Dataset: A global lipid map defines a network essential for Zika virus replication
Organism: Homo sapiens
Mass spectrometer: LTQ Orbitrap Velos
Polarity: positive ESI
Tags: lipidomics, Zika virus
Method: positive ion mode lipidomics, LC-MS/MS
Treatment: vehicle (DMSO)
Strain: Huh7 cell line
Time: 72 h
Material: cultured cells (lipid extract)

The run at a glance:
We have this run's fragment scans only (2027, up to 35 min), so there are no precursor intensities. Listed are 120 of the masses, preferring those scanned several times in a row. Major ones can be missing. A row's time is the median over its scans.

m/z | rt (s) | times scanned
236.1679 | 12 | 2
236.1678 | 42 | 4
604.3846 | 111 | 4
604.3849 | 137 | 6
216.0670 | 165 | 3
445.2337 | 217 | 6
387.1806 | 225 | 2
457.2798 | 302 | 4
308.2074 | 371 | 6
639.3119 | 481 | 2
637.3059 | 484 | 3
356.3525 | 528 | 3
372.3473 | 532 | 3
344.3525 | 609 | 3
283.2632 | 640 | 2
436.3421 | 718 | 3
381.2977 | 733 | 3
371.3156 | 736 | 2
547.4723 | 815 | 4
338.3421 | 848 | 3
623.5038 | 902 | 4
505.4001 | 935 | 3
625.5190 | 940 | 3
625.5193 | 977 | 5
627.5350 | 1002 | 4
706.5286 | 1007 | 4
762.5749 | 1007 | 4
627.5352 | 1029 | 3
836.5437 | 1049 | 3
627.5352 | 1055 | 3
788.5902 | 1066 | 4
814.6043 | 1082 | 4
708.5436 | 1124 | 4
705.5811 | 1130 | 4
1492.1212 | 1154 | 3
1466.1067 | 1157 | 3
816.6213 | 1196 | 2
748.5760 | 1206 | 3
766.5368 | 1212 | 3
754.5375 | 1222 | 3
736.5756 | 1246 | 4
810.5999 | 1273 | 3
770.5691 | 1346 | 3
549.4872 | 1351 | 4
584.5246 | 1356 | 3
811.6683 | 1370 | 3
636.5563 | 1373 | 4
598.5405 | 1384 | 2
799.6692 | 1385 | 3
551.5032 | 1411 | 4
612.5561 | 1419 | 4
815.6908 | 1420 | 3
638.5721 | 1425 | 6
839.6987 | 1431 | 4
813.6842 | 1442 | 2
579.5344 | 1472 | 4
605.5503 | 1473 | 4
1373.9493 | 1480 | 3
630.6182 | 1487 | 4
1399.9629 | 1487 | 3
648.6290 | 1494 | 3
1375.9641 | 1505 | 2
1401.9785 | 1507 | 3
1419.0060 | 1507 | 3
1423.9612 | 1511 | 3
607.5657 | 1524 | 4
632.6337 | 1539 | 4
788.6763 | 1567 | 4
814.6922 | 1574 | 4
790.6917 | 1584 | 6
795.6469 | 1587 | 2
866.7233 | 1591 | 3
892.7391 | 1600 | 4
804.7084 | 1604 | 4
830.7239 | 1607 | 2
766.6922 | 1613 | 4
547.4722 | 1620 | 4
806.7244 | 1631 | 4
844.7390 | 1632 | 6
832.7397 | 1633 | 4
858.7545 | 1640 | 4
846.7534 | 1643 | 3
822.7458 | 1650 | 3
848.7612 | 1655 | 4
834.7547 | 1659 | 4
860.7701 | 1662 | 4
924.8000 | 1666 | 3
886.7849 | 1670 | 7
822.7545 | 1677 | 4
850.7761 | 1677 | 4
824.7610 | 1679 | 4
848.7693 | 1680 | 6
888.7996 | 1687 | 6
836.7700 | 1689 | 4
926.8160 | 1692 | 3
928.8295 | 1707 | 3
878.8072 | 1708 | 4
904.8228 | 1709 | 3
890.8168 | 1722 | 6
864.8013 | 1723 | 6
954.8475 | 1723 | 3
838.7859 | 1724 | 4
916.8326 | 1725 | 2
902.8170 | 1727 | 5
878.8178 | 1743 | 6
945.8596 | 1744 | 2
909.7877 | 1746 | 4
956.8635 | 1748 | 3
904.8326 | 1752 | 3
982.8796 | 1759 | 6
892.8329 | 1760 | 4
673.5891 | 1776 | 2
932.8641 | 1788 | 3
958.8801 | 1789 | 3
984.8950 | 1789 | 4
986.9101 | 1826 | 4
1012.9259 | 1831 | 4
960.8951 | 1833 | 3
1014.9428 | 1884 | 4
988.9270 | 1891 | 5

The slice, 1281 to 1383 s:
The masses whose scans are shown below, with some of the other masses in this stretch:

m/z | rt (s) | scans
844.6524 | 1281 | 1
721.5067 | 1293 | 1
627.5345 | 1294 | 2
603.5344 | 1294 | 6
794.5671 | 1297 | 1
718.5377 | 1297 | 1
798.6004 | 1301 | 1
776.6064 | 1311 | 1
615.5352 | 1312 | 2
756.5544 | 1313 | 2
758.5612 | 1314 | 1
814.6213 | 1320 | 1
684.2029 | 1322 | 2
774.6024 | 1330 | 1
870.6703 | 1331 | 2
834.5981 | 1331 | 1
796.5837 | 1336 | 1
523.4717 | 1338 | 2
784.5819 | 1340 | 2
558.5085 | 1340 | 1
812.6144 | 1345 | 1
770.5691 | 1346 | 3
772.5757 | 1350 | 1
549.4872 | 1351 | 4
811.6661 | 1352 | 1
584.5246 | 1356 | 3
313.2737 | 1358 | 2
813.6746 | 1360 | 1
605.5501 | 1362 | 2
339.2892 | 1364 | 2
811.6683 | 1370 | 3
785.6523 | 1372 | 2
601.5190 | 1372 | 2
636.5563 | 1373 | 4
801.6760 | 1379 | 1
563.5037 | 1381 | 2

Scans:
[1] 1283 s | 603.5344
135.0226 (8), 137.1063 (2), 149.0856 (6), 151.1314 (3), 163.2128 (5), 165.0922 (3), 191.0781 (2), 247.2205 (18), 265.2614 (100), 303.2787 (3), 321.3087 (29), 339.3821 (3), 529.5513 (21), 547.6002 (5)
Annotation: Composition C39H71O4+; not identified further. A better scan would help confirm this. Much of the strong signal is not assigned to this ion.

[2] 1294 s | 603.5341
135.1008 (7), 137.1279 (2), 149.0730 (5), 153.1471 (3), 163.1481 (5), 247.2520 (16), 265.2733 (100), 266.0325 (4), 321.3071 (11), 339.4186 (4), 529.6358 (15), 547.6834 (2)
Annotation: Composition C39H71O4+; not identified further. A better scan would help confirm this. Much of the strong signal is not assigned to this ion.

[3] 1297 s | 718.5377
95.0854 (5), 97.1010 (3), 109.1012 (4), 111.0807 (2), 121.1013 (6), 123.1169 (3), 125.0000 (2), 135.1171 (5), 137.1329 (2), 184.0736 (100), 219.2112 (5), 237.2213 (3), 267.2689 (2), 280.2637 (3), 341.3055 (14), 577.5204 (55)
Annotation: Composition C39H77NO8P+; not identified further. Confidence 1.00.
Fragment ions: 95.0854 C7H11+; 121.1013 C9H13+; 135.1171 C10H15+; 184.0736 C5H15NO4P+; 219.2112 C16H27+; 341.3055 C21H41O3+; 577.5204 C37H69O4+

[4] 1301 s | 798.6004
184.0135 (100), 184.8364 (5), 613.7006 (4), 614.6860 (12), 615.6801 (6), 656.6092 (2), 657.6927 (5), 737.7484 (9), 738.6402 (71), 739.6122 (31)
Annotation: Ion formula probably C45H85NO8P+. A better scan would help confirm this.

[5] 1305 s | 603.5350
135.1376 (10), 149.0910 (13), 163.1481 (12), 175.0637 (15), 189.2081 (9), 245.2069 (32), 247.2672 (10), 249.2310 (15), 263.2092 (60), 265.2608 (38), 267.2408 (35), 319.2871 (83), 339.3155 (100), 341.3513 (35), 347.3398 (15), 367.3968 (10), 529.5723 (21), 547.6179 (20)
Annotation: Composition C39H71O4+; not identified further. A better scan would help confirm this. Much of the strong signal is not assigned to this ion.

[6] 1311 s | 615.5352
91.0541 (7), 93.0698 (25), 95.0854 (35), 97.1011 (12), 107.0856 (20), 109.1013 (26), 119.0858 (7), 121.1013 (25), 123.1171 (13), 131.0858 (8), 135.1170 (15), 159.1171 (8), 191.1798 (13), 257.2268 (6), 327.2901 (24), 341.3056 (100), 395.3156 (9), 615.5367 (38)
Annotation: Ion formula probably C40H71O4+. Confidence 0.87. Class: Glycerolipids.
Fragment ions: 91.0541 C7H7+; 93.0698 C7H9+; 95.0854 C7H11+; 97.1011 C7H13+; 107.0856 C8H11+; 109.1013 C8H13+; 119.0858 C9H11+; 121.1013 C9H13+; 123.1171 C9H15+; 131.0858 C10H11+; 135.1170 C10H15+; 159.1171 C12H15+; 191.1798 C14H23+; 257.2268 C19H29+; 327.2901 C20H39O3+; 341.3056 C21H41O3+; 395.3156 C24H43O4+; 615.5367 C40H71O4+ (precursor)

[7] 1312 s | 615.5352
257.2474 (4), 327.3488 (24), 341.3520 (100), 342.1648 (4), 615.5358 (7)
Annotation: Ion formula probably C40H71O4+. A better scan would help confirm this. Much of the strong signal is not assigned to this ion.

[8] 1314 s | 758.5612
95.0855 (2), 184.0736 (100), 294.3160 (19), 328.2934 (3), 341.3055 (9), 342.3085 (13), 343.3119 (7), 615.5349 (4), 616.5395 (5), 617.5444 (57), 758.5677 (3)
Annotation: Ion formula probably C42H79NO8P+. The selected precursor is its M+2 isotope peak. Confidence 0.61.

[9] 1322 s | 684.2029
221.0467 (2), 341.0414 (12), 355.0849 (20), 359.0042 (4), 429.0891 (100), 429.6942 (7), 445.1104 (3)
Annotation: Reads as siloxane background ion. A better scan would help confirm this. Confidence 0.93.

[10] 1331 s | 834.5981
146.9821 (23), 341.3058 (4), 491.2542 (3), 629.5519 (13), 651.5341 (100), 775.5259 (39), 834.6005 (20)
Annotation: Ion formula probably C46H86NNaO8P+. Confidence 0.59. Class: Glycerophospholipids.
Fragment ions: 146.9821 C2H5NaO4P+; 341.3058 C21H41O3+; 629.5519 C41H73O4+; 775.5259 C43H77NaO8P+ (loss of C3H9N); 834.6005 C46H86NNaO8P+ (precursor)

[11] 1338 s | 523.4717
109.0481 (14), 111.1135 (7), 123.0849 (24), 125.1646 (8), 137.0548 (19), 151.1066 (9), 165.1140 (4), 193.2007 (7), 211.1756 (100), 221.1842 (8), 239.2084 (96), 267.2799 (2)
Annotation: Composition C33H63O4+; not identified further. A better scan would help confirm this. Much of the strong signal is not assigned to this ion.

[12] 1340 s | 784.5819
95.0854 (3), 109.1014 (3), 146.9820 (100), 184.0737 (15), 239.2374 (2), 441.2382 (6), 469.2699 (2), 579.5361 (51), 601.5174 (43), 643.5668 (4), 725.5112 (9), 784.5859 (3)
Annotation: Ion formula probably C42H84NNaO8P+. Confidence 0.63. Class: Glycerophospholipids.
Fragment ions: 146.9820 C2H5NaO4P+; 441.2382 C21H39NaO6P+; 579.5361 C37H71O4+; 725.5112 C39H75NaO8P+ (loss of C3H9N); 784.5859 C42H84NNaO8P+ (precursor)

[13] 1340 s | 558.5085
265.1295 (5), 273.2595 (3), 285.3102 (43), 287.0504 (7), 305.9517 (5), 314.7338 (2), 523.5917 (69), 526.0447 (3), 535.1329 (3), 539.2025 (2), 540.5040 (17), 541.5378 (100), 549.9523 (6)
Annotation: Ion formula probably C33H68NO5+. Much of the strong signal is not assigned to this ion.

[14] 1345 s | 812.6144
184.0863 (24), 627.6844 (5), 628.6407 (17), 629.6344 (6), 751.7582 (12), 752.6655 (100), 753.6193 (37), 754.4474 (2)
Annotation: Ion formula probably C46H87NO8P+. A better scan would help confirm this. Much of the strong signal is not assigned to this ion.

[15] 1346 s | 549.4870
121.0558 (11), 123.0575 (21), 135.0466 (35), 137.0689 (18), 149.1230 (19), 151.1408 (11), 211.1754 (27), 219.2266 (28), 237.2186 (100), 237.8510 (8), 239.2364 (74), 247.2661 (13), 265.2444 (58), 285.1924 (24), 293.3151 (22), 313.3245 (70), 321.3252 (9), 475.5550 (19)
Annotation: Composition C35H65O4+; not identified further. A better scan would help confirm this. Much of the strong signal is not assigned to this ion.

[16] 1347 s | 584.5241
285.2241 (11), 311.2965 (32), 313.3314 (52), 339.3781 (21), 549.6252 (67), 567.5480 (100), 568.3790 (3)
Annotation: Ion formula probably C35H70NO5+. Much of the strong signal is not assigned to this ion.

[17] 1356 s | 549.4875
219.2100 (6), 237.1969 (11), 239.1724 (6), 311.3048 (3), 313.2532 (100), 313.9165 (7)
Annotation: Composition C35H65O4+; not identified further. A better scan would help confirm this. Much of the strong signal is not assigned to this ion.

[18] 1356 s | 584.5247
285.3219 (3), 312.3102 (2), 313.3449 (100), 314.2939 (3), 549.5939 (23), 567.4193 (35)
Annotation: Ion formula probably C35H70NO5+.

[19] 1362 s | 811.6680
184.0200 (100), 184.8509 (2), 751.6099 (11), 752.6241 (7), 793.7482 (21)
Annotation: Ion formula probably C45H93N2NaO6P+. A better scan would help confirm this.

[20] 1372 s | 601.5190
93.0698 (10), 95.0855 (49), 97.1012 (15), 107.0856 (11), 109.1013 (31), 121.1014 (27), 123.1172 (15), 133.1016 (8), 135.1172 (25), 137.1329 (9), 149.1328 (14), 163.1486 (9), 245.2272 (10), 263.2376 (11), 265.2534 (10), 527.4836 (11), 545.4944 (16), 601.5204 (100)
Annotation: C39H69O4+; most likely C39H70O5 as [M+H-H2O]+. No structure assigned. Confidence 0.85.
Fragment ions: 93.0698 C7H9+; 95.0855 C7H11+; 97.1012 C7H13+; 107.0856 C8H11+; 109.1013 C8H13+; 121.1014 C9H13+; 123.1172 C9H15+; 133.1016 C10H13+; 135.1172 C10H15+; 137.1329 C10H17+; 149.1328 C11H17+; 163.1486 C12H19+; 245.2272 C18H29+; 263.2376 C18H31O+; 265.2534 C18H33O+; 527.4836 C36H63O2+ (loss of C3H6O2); 545.4944 C36H65O3+ (loss of C3H4O); 601.5204 C39H69O4+ (precursor)

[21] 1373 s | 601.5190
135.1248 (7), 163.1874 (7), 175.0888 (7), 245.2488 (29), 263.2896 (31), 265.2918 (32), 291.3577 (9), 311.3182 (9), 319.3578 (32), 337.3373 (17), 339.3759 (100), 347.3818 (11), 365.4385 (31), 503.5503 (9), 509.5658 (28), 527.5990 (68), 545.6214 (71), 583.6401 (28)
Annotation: Ion formula probably C39H69O4+. A better scan would help confirm this. Much of the strong signal is not assigned to this ion.

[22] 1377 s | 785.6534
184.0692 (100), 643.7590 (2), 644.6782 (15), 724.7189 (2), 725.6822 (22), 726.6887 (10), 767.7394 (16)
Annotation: Composition C45H90N2O6P+; not identified further.

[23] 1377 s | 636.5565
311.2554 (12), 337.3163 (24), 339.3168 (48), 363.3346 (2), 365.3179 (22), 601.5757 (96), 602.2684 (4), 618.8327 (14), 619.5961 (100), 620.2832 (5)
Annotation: Reads as inorganic or metal-containing ion. Confidence 0.80.

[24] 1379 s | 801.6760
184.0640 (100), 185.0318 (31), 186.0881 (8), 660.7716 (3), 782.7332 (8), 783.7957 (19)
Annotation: Likely the lipid SM 41:2;O2 (C46H91N2O6P, [M+H]+). The selected precursor is its M+2 isotope peak. Confidence 0.71.

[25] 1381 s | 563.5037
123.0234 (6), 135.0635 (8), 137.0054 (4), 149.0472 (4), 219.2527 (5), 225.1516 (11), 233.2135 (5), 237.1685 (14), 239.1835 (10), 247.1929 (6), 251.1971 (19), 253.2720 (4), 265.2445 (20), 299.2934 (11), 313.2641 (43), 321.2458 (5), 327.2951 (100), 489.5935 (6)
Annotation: Composition C36H67O4+; not identified further. A better scan would help confirm this. Much of the strong signal is not assigned to this ion.

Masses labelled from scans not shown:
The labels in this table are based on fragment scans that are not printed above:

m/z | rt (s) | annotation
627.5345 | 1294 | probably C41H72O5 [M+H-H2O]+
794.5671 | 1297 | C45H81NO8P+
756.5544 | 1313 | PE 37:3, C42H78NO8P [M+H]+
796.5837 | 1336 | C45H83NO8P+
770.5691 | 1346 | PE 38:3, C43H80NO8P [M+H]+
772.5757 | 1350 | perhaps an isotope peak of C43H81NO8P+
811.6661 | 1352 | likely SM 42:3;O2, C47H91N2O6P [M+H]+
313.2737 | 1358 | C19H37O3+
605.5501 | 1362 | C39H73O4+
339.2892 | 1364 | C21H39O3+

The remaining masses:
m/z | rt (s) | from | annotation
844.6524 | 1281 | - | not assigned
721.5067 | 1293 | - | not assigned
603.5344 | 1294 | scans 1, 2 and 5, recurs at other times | probably C39H71O4+ (the spectrum may be mixed) (perhaps background, or a peak's tail)
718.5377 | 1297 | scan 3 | C39H77NO8P+
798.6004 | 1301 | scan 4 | tentatively C45H85NO8P+
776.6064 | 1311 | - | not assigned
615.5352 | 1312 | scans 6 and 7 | tentatively C40H71O4+
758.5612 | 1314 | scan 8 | perhaps an isotope peak of C42H79NO8P+
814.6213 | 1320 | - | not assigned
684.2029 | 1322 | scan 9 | probably a siloxane background ion
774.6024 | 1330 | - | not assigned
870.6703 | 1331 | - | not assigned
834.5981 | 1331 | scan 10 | tentatively C46H86NNaO8P+
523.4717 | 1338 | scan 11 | probably C33H63O4+ (the spectrum may be mixed)
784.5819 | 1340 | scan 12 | tentatively C42H84NNaO8P+
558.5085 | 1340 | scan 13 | tentatively C33H68NO5+ (the spectrum may be mixed)
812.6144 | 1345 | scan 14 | tentatively C46H87NO8P+ (the spectrum may be mixed)
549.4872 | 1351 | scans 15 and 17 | probably C35H65O4+ (the spectrum may be mixed)
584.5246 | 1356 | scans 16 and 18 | tentatively C35H70NO5+ (the spectrum may be mixed)
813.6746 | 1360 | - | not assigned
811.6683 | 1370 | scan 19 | tentatively C45H93N2NaO6P+
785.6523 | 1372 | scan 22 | probably C45H90N2O6P+
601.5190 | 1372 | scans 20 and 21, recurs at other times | probably C39H70O5 [M+H-H2O]+ (perhaps background, or a peak's tail)
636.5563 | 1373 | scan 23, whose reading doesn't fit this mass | not assigned
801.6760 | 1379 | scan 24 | perhaps an isotope peak of C46H92N2O6P+
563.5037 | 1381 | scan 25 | probably C36H67O4+ (the spectrum may be mixed)